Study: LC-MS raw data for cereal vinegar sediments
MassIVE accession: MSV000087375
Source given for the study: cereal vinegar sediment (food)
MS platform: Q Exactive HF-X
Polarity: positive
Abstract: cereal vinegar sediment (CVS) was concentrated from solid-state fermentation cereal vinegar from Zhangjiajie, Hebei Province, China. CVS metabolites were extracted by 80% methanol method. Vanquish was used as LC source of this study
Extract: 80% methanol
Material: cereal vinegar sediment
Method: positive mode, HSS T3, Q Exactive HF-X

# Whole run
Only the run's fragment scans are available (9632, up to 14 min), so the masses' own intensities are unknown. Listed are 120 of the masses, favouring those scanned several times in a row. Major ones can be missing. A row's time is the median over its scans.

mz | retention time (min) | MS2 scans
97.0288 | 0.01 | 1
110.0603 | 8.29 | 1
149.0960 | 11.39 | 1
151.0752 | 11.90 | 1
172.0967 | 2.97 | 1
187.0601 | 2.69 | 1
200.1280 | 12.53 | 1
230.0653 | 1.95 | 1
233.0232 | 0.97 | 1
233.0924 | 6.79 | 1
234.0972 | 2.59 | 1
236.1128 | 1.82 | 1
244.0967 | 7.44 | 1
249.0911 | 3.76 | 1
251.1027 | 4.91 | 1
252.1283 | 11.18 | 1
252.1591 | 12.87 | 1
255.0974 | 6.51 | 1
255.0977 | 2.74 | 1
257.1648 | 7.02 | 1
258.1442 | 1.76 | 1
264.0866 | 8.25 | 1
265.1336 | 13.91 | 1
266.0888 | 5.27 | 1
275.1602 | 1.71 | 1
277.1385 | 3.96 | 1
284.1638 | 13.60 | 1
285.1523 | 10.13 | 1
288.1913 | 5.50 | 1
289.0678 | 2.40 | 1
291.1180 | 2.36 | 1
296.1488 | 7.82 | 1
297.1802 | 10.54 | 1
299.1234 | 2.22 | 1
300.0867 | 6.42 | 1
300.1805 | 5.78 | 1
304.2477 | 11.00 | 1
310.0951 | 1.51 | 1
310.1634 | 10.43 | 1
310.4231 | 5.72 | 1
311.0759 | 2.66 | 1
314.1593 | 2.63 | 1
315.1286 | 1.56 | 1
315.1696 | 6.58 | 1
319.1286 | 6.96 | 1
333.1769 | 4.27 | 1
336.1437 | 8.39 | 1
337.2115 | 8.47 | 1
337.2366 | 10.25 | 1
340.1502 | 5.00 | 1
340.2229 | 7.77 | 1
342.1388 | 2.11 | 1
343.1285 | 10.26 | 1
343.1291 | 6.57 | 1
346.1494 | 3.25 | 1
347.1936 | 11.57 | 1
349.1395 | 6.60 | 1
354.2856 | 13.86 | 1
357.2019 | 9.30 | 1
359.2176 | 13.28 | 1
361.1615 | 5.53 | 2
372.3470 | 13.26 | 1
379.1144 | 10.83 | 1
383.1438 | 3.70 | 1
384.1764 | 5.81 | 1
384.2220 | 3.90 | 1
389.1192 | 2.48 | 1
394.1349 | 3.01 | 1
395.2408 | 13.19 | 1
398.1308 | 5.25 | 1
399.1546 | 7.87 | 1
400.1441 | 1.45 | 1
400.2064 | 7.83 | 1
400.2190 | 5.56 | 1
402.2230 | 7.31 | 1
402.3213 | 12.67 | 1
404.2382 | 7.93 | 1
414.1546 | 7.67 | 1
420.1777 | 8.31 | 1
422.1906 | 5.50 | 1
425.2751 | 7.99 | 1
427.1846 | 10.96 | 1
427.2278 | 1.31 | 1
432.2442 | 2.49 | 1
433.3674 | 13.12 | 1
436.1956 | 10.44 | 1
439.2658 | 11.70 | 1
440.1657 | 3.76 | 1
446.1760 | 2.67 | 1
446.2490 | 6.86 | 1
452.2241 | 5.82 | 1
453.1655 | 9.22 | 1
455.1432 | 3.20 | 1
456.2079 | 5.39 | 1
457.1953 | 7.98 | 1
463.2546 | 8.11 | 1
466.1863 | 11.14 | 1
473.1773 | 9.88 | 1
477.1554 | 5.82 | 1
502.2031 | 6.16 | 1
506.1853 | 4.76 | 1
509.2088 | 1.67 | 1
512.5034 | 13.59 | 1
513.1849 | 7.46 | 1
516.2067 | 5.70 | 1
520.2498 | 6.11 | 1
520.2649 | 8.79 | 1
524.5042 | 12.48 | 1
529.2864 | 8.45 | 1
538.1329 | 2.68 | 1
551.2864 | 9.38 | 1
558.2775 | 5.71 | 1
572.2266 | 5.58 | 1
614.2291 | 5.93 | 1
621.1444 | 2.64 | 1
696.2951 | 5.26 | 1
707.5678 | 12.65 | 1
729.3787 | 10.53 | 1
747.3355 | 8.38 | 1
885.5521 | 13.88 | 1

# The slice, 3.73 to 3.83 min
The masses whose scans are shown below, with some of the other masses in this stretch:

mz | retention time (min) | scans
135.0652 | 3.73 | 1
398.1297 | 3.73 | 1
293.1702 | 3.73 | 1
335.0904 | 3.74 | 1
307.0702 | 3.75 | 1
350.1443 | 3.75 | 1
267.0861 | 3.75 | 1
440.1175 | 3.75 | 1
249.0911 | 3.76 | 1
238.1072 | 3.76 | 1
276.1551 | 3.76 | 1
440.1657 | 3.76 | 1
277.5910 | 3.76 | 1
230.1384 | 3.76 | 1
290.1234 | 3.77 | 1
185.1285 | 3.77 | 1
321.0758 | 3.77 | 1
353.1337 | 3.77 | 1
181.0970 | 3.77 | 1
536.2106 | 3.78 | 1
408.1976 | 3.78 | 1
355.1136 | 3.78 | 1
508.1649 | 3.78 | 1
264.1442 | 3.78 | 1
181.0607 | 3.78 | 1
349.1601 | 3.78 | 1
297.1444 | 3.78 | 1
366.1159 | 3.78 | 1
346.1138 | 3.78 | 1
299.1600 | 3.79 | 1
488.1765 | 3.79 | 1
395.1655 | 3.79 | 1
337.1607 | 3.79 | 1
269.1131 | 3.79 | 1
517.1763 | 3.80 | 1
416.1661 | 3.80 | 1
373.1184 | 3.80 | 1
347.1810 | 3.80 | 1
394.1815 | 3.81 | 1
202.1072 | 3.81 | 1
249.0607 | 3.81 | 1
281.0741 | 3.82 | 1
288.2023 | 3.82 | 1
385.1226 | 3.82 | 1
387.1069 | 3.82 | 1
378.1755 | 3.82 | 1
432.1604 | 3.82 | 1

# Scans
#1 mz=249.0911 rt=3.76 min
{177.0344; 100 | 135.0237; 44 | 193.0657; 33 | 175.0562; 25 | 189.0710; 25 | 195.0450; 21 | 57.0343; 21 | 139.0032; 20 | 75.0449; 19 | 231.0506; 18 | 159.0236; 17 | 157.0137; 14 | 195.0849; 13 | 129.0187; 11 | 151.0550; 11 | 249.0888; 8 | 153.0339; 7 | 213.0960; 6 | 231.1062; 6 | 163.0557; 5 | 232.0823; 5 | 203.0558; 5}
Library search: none. Candidate ion formulas, none certain: C17H13O2+ 0.77. Assuming C17H13O2+: assigned product ions: 195.0450 C13H7O2+, 193.0657 C14H9O+, 189.0710 C15H9+, 163.0557 C13H7+, 151.0550 C12H7+, 57.0343 C3H5O+. Mass differences fit C2H4O2 to 189.0710.

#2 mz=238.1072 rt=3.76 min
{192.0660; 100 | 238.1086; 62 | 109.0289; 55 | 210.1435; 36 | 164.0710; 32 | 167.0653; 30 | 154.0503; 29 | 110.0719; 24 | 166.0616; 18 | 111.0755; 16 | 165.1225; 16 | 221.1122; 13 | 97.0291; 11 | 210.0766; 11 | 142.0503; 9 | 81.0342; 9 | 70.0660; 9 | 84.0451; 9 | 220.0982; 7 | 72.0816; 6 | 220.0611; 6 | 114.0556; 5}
Ion formula C12H16NO4+; adduct and structure open.
Peak assignments: 238.1086 = C12H16NO4+ precursor; 220.0982 = C12H14NO3+ (H2O lost); 210.0766 = C10H12NO4+ (C2H4 lost); 192.0660 = C10H10NO3+ (C2H6O lost); 164.0710 = C9H10NO2+ (C3H6O2 lost); 154.0503 = C7H8NO3+ (C5H8O lost); 142.0503 = C6H8NO3+ (C6H8O lost); 114.0556 = C5H8NO2+; 109.0289 = C6H5O2+; 97.0291 = C5H5O2+; 84.0451 = C4H6NO+; 81.0342 = C5H5O+; 72.0816 = C4H10N+; 70.0660 = C4H8N+

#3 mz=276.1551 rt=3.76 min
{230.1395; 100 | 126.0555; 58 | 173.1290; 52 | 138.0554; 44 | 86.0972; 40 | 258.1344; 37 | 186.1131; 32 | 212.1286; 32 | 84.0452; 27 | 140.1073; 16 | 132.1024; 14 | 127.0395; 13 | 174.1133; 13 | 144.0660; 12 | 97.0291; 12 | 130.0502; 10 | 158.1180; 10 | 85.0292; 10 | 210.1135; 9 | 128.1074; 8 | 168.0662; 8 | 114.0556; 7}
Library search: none. Candidate ion formulas, none certain: C11H22N3O5+ 0.58. If right, neutral C11H21N3O5, [M+H]+. Assuming C11H22N3O5+: fragment formulas: 186.1131 C9H16NO3+, 174.1133 C8H16NO3+, 173.1290 C8H17N2O2+, 168.0662 C8H10NO3+, 158.1180 C8H16NO2+, 144.0660 C6H10NO3+, 140.1073 C8H14NO+, 138.0554 C7H8NO2+, 132.1024 C6H14NO2+, 130.0502 C5H8NO3+, 128.1074 C7H14NO+, 127.0395 C6H7O3+, 126.0555 C6H8NO2+, 114.0556 C5H8NO2+, 97.0291 C5H5O2+, 86.0972 C5H12N+, 85.0292 C4H5O2+, 84.0452 C4H6NO+.

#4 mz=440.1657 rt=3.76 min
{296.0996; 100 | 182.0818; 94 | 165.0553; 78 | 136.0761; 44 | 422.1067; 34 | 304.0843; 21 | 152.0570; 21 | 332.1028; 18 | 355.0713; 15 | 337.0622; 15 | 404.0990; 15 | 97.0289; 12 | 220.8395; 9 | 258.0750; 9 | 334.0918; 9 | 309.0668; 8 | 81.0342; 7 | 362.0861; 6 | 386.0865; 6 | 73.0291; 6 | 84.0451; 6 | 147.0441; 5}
Ion C19H26N3O9+, likely [M+H]+ of C19H25N3O9; structure open.
Peak assignments: 332.1028 = C16H16N2O6+•; 296.0996 = C10H18NO9+; 182.0818 = C9H12NO3+; 165.0553 = C9H9O3+; 152.0570 = C4H10NO5+; 147.0441 = C9H7O2+; 136.0761 = C8H10NO+; 97.0289 = C5H5O2+; 84.0451 = C4H6NO+; 81.0342 = C5H5O+; 73.0291 = C3H5O2+

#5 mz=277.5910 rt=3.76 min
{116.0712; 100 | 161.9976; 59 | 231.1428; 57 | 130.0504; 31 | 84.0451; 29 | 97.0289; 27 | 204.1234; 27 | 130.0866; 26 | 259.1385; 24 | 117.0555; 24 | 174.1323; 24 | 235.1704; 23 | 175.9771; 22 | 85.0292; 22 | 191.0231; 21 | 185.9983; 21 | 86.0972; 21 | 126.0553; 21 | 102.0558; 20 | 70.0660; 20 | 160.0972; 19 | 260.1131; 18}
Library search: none. Formula: undetermined. Small ions: 70.0660 C4H8N+. Often a marker: 70.0660 (proline immonium); isomers are possible.

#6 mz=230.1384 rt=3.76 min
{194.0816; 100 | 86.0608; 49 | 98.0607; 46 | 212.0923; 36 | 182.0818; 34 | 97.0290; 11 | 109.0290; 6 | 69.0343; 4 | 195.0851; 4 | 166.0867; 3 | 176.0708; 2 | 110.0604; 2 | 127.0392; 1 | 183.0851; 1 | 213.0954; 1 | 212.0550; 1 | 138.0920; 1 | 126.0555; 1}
Ion formula C11H20NO4+; adduct and structure open.
Peak assignments: 182.0818 = C9H12NO3+; 109.0290 = C6H5O2+; 98.0607 = C5H8NO+; 97.0290 = C5H5O2+; 86.0608 = C4H8NO+; 69.0343 = C4H5O+

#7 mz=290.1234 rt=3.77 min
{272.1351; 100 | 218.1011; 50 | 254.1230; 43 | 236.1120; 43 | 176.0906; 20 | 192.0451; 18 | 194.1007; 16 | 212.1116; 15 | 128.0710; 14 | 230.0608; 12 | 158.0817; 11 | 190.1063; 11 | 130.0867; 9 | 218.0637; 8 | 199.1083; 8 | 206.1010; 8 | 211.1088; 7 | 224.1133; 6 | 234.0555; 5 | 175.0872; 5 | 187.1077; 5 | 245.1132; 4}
Best ion formula, uncertain: C12H20NO7+.

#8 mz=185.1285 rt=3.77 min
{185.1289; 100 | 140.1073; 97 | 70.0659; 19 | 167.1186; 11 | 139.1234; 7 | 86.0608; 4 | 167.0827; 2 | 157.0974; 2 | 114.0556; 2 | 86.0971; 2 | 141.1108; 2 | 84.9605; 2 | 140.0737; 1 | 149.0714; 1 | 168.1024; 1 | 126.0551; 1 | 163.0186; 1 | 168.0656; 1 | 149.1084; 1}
Ion formula C9H17N2O2+; adduct and structure open.
Peak assignments: 185.1289 = C9H17N2O2+ precursor; 167.1186 = C9H15N2O+ (H2O lost); 140.1073 = C8H14NO+ (CH3NO lost); 139.1234 = C8H15N2+ (CH2O2 lost); 86.0608 = C4H8NO+ (C5H9NO lost); 70.0659 = C4H8N+

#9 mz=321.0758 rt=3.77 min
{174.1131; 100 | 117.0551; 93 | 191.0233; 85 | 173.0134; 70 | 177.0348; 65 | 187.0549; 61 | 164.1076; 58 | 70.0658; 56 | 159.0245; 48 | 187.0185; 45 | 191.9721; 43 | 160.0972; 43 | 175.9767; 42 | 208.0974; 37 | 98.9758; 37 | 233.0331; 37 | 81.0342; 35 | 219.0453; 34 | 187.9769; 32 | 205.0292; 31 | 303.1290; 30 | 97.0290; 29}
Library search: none. Formula: undetermined. Mass differences fit C6H10O5 to 159.0245. Small ions: 174.1131 C8H16NO3+, 164.1076 C10H14NO+, 160.0972 C7H14NO3+, 117.0551 C5H9O3+, 97.0290 C5H5O2+, 81.0342 C5H5O+, 70.0658 C4H8N+. Often a marker: 70.0658 (proline immonium); isomers are possible.

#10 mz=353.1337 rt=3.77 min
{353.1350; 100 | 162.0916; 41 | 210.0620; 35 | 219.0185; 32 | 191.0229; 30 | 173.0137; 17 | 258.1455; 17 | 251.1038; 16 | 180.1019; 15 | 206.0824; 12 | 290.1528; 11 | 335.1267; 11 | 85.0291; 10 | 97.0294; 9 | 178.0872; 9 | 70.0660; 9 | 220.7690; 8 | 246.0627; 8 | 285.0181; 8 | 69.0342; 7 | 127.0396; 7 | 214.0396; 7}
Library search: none. Formula: undetermined. Small ions: 162.0916 C10H12NO+, 127.0396 C6H7O3+, 85.0291 C4H5O2+, 70.0660 C4H8N+, 69.0342 C4H5O+. Often a marker: 70.0660 (proline immonium); isomers are possible.

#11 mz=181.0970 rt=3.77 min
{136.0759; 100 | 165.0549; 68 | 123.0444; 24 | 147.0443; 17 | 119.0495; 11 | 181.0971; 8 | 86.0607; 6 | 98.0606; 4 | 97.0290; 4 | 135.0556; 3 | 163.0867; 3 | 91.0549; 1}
Ion formula C9H13N2O2+; adduct and structure open.
Peak assignments: 181.0971 = C9H13N2O2+ precursor; 136.0759 = C8H10NO+ (CH3NO lost); 123.0444 = C7H7O2+ (C2H6N2 lost); 119.0495 = C8H7O+ (CH6N2O lost); 86.0607 = C4H8NO+ (C5H5NO lost)

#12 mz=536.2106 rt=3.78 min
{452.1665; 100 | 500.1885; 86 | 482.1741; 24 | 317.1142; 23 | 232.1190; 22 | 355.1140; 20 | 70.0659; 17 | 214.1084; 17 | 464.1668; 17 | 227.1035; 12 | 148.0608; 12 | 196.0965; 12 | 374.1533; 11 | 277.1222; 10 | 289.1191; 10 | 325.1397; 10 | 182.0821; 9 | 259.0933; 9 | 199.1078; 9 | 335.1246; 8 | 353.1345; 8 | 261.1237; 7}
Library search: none. Formula: undetermined. Small ions: 70.0659 C4H8N+. Often a marker: 70.0659 (proline immonium); isomers are possible.

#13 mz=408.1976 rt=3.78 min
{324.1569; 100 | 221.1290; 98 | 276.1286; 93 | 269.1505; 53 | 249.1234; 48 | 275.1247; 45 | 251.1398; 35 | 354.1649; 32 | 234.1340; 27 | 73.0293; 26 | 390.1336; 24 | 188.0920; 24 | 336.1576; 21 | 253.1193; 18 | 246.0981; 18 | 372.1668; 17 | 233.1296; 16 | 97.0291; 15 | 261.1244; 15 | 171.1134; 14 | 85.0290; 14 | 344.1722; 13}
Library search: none. Formula: undetermined. Small ions: 171.1134 C8H15N2O2+, 97.0291 C5H5O2+, 85.0290 C4H5O2+.

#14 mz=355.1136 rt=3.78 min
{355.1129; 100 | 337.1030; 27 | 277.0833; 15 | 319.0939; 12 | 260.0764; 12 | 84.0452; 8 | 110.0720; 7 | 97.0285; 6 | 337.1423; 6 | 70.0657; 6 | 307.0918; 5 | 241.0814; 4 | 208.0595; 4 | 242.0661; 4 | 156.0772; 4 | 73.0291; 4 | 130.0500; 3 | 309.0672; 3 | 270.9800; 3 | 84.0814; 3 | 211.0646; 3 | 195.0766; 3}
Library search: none. Formula: undetermined. Mass differences fit 2 H2O to 319.0939. Small ions: 156.0772 C6H10N3O2+, 130.0500 C5H8NO3+, 110.0720 C5H8N3+, 97.0285 C5H5O2+, 84.0814 C5H10N+, 84.0452 C4H6NO+, 73.0291 C3H5O2+, 70.0657 C4H8N+. Often a marker: 110.0720 (histidine immonium), 84.0452 (glutamate or glutamine fragment), 70.0657 (proline immonium); isomers are possible.

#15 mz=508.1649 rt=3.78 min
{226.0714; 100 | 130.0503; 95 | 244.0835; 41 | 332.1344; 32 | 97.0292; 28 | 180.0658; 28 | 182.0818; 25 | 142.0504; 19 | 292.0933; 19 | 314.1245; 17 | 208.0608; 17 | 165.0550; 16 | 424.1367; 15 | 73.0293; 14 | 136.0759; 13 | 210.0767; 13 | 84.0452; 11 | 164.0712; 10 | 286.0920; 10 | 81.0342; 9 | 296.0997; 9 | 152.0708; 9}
Best ion formula, uncertain: C20H30NO14+.
Peak assignments: 332.1344 = C14H22NO8+; 314.1245 = C14H20NO7+; 296.0997 = C10H18NO9+; 244.0835 = C10H14NO6+; 226.0714 = C10H12NO5+; 210.0767 = C10H12NO4+; 208.0608 = C10H10NO4+; 182.0818 = C9H12NO3+; 180.0658 = C9H10NO3+; 165.0550 = C9H9O3+; 164.0712 = C9H10NO2+; 152.0708 = C8H10NO2+; 142.0504 = C6H8NO3+; 136.0759 = C8H10NO+; 130.0503 = C5H8NO3+; 97.0292 = C5H5O2+; 84.0452 = C4H6NO+; 81.0342 = C5H5O+; 73.0293 = C3H5O2+

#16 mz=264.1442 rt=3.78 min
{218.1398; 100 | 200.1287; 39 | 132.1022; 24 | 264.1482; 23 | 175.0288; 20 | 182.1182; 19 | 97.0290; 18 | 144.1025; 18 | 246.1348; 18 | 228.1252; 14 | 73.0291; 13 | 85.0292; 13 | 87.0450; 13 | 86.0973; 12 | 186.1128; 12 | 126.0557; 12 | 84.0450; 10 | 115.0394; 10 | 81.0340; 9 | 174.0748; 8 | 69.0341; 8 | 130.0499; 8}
Ion C11H22NO6+, likely [M+H]+ of C11H21NO6; structure open. Class: Carboxylic acids and derivatives.
Structure candidates for C11H21NO6 [M+H]+, most likely first: CC(C)CC(NCC(=O)C(O)C(O)CO)C(=O)O: 0.27; none of these: 0.73
Peak assignments: 264.1482 = C11H22NO6+ precursor; 246.1348 = C11H20NO5+ (H2O lost); 218.1398 = C10H20NO4+ (CH2O2 lost); 200.1287 = C10H18NO3+ (CH2O2 + H2O lost); 186.1128 = C9H16NO3+ (C2H6O3 lost); 182.1182 = C10H16NO2+; 144.1025 = C7H14NO2+; 132.1022 = C6H14NO2+; 130.0499 = C5H8NO3+; 126.0557 = C6H8NO2+; 115.0394 = C5H7O3+; 97.0290 = C5H5O2+; 87.0450 = C4H7O2+; 86.0973 = C5H12N+; 85.0292 = C4H5O2+; 84.0450 = C4H6NO+; 81.0340 = C5H5O+; 73.0291 = C3H5O2+; 69.0341 = C4H5O+

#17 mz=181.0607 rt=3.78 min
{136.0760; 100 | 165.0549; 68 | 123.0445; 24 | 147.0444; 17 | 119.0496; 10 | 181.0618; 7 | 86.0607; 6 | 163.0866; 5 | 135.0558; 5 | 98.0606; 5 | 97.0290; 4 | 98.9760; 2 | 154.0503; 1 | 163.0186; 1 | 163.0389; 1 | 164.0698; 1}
Best ion formula, uncertain: C8H9N2O3+. Some main peaks are unassigned, so the spectrum may be mixed.

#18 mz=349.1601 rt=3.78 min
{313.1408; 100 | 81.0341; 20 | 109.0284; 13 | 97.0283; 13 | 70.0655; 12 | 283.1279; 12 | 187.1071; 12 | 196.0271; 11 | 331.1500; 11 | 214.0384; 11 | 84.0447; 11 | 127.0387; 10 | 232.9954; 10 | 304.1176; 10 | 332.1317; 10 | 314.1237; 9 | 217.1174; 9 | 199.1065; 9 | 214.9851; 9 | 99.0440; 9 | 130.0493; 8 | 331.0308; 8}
Best ion formula, uncertain: C14H25N2O8+. Another ion of the same compound would help confirm this.
Peak assignments: 313.1408 = C14H21N2O6+ (2 H2O lost); 304.1176 = C13H20O8+•; 127.0387 = C6H7O3+; 109.0284 = C6H5O2+; 99.0440 = C5H7O2+; 97.0283 = C5H5O2+; 84.0447 = C4H6NO+; 81.0341 = C5H5O+; 70.0655 = C4H8N+

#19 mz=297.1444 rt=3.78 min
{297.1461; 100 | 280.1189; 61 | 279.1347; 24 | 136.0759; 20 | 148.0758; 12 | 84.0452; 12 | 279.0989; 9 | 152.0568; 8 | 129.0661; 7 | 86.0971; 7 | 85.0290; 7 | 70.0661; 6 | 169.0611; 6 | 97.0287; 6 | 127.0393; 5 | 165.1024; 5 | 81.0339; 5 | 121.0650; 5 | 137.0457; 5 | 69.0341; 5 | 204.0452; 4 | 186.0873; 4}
Best ion formula, uncertain: C14H21N2O5+.
Peak assignments: 297.1461 = C14H21N2O5+ precursor; 280.1189 = C14H18NO5+ (NH3 lost); 279.1347 = C14H19N2O4+ (H2O lost); 169.0611 = C7H9N2O3+; 165.1024 = C9H13N2O+; 152.0568 = C4H10NO5+; 148.0758 = C9H10NO+; 137.0457 = C4H9O5+; 136.0759 = C8H10NO+; 129.0661 = C5H9N2O2+; 127.0393 = C6H7O3+; 121.0650 = C8H9O+; 97.0287 = C5H5O2+; 86.0971 = C5H12N+; 85.0290 = C4H5O2+; 84.0452 = C4H6NO+; 81.0339 = C5H5O+; 70.0661 = C4H8N+; 69.0341 = C4H5O+

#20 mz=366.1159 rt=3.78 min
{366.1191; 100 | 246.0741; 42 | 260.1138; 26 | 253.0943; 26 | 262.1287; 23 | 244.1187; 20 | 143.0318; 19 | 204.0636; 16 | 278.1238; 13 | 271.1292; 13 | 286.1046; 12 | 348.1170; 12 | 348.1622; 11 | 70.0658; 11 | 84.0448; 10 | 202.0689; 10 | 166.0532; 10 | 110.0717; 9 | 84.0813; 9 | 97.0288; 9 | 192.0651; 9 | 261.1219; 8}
Ion C15H21NNaO8+, likely [M+Na]+ of C15H21NO8; structure open.
Peak assignments: 366.1191 = C15H21NNaO8+ precursor; 278.1238 = C11H20NO7+ (C4HNaO lost); 260.1138 = C11H18NO6+; 246.0741 = C11H13NNaO4+; 244.1187 = C11H18NO5+; 204.0636 = C9H11NNaO3+; 202.0689 = C6H13NNaO5+; 143.0318 = C4H8NaO4+; 97.0288 = C5H5O2+; 84.0813 = C5H10N+; 84.0448 = C4H6NO+; 70.0658 = C4H8N+

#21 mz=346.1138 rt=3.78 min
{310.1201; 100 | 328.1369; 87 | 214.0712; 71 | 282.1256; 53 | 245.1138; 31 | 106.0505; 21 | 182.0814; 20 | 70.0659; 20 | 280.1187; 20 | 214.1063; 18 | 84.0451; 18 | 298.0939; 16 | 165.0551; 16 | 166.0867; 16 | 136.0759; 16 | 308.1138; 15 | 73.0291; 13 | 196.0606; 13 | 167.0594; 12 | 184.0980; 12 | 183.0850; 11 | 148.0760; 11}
Likely calcium adduct ion: CaC17H24NO2S+.

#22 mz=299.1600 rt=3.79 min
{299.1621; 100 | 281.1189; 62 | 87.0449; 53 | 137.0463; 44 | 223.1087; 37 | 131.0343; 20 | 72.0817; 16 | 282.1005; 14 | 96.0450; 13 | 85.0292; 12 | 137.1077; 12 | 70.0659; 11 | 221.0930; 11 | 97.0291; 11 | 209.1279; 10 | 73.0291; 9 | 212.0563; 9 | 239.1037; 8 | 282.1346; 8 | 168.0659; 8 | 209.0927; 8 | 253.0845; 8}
Ion formula C14H23N2O5+; adduct and structure open. A better scan would help confirm this.
Peak assignments: 299.1621 = C14H23N2O5+ precursor; 282.1346 = C14H20NO5+ (NH3 lost); 239.1037 = C11H15N2O4+ (C3H8O lost); 223.1087 = C11H15N2O3+ (C3H8O2 lost); 221.0930 = C11H13N2O3+; 212.0563 = C9H10NO5+ (C5H13N lost); 209.0927 = C10H13N2O3+ (C4H10O2 lost); 168.0659 = C8H10NO3+; 137.1077 = C8H13N2+; 131.0343 = C5H7O4+; 97.0291 = C5H5O2+; 96.0450 = C5H6NO+; 87.0449 = C4H7O2+; 85.0292 = C4H5O2+; 73.0291 = C3H5O2+; 72.0817 = C4H10N+; 70.0659 = C4H8N+

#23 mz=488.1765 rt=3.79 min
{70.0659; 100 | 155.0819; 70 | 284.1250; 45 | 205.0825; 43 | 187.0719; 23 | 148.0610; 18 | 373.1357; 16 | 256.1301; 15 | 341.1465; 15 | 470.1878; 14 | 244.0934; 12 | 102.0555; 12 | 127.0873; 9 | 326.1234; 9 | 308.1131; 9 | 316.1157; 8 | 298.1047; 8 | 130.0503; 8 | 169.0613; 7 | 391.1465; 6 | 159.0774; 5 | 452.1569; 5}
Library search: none. Formula: undetermined. Small ions: 169.0613 C7H9N2O3+, 159.0774 C6H11N2O3+, 155.0819 C7H11N2O2+, 148.0610 C5H10NO4+, 130.0503 C5H8NO3+, 127.0873 C6H11N2O+, 102.0555 C4H8NO2+, 70.0659 C4H8N+. Often a marker: 70.0659 (proline immonium); isomers are possible.

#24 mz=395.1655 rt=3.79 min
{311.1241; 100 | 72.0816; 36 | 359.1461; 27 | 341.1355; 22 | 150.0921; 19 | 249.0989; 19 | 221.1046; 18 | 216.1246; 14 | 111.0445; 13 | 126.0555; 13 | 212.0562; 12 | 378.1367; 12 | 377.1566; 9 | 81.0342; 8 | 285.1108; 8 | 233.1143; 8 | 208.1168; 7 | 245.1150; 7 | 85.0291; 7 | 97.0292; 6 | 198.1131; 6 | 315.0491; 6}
Ion C15H27N2O10+, likely [M+H]+ of C15H26N2O10; structure open.
Peak assignments: 377.1566 = C15H25N2O9+ (H2O lost); 359.1461 = C15H23N2O8+ (2 H2O lost); 341.1355 = C15H21N2O7+ (3 H2O lost); 311.1241 = C14H19N2O6+; 249.0989 = C10H17O7+; 245.1150 = C10H17N2O5+; 233.1143 = C9H17N2O5+; 216.1246 = C10H18NO4+; 212.0562 = C9H10NO5+; 198.1131 = C10H16NO3+; 150.0921 = C9H12NO+; 126.0555 = C6H8NO2+; 111.0445 = C6H7O2+; 97.0292 = C5H5O2+; 85.0291 = C4H5O2+; 81.0342 = C5H5O+; 72.0816 = C4H10N+

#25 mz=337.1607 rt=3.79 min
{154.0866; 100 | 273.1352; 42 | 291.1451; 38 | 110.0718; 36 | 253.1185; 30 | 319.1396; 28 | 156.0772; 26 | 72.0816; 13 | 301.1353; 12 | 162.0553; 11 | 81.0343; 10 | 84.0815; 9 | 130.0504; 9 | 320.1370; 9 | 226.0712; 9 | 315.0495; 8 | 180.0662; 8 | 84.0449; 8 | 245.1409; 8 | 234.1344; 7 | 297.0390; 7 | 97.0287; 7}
Ion C13H25N2O8+, likely [M+H]+ of C13H24N2O8; structure open.

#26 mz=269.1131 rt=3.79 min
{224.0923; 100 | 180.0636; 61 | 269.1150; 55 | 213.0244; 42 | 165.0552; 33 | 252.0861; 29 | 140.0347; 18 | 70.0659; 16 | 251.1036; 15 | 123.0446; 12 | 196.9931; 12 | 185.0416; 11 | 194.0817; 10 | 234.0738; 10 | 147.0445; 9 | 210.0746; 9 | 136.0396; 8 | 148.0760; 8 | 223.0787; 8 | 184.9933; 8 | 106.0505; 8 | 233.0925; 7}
Ion C12H17N2O5+, likely [M+H]+ of C12H16N2O5; structure open.
Peak assignments: 269.1150 = C12H17N2O5+ precursor; 251.1036 = C12H15N2O4+ (H2O lost); 233.0925 = C12H13N2O3+ (2 H2O lost); 224.0923 = C11H14NO4+ (CH3NO lost); 194.0817 = C10H12NO3+ (C2H5NO2 lost); 165.0552 = C9H9O3+; 148.0760 = C9H10NO+; 147.0445 = C9H7O2+; 140.0347 = C6H6NO3+; 136.0396 = C7H6NO2+; 123.0446 = C7H7O2+; 106.0505 = C3H8NO3+; 70.0659 = C4H8N+

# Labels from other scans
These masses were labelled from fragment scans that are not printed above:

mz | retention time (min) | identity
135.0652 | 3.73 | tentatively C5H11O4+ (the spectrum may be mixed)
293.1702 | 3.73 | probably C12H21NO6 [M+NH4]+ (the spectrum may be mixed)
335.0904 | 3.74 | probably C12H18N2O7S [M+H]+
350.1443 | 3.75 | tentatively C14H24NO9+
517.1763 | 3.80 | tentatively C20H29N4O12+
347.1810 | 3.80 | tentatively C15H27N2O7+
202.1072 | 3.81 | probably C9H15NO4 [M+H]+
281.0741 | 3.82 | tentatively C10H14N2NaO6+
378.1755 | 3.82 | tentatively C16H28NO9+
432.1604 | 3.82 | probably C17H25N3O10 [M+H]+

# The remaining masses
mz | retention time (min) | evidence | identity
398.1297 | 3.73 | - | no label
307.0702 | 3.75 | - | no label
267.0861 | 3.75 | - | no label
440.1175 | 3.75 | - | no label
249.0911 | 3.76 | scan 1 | no label
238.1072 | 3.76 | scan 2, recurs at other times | C12H16NO4+ (perhaps background, or a peak's tail)
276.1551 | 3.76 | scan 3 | no label
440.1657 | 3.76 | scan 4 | probably C19H25N3O9 [M+H]+
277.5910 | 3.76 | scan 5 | no label
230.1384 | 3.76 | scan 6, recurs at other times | C11H20NO4+ (perhaps background, or a peak's tail)
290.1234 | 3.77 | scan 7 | tentatively C12H20NO7+
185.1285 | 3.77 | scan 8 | C9H17N2O2+
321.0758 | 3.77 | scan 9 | no label
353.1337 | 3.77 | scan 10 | no label
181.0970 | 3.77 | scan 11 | C9H13N2O2+
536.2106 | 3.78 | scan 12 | no label
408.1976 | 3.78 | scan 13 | no label
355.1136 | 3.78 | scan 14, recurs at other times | no label (perhaps background, or a peak's tail)
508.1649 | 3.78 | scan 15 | tentatively C20H30NO14+
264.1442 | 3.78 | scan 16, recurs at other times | probably C11H21NO6 [M+H]+ (perhaps background, or a peak's tail)
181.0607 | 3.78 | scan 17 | tentatively C8H9N2O3+ (the spectrum may be mixed)
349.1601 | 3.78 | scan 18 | tentatively C14H25N2O8+
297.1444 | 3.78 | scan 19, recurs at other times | tentatively C14H21N2O5+ (perhaps background, or a peak's tail)
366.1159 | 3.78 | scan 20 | probably C15H21NO8 [M+Na]+
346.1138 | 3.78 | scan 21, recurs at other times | probably a calcium adduct ion (perhaps background, or a peak's tail)
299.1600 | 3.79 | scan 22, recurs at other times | probably C14H23N2O5+ (perhaps background, or a peak's tail)
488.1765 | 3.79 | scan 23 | no label
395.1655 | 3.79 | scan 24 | probably C15H26N2O10 [M+H]+
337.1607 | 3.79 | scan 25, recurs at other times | probably C13H24N2O8 [M+H]+ (perhaps background, or a peak's tail)
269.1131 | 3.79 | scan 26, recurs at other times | probably C12H16N2O5 [M+H]+ (perhaps background, or a peak's tail)
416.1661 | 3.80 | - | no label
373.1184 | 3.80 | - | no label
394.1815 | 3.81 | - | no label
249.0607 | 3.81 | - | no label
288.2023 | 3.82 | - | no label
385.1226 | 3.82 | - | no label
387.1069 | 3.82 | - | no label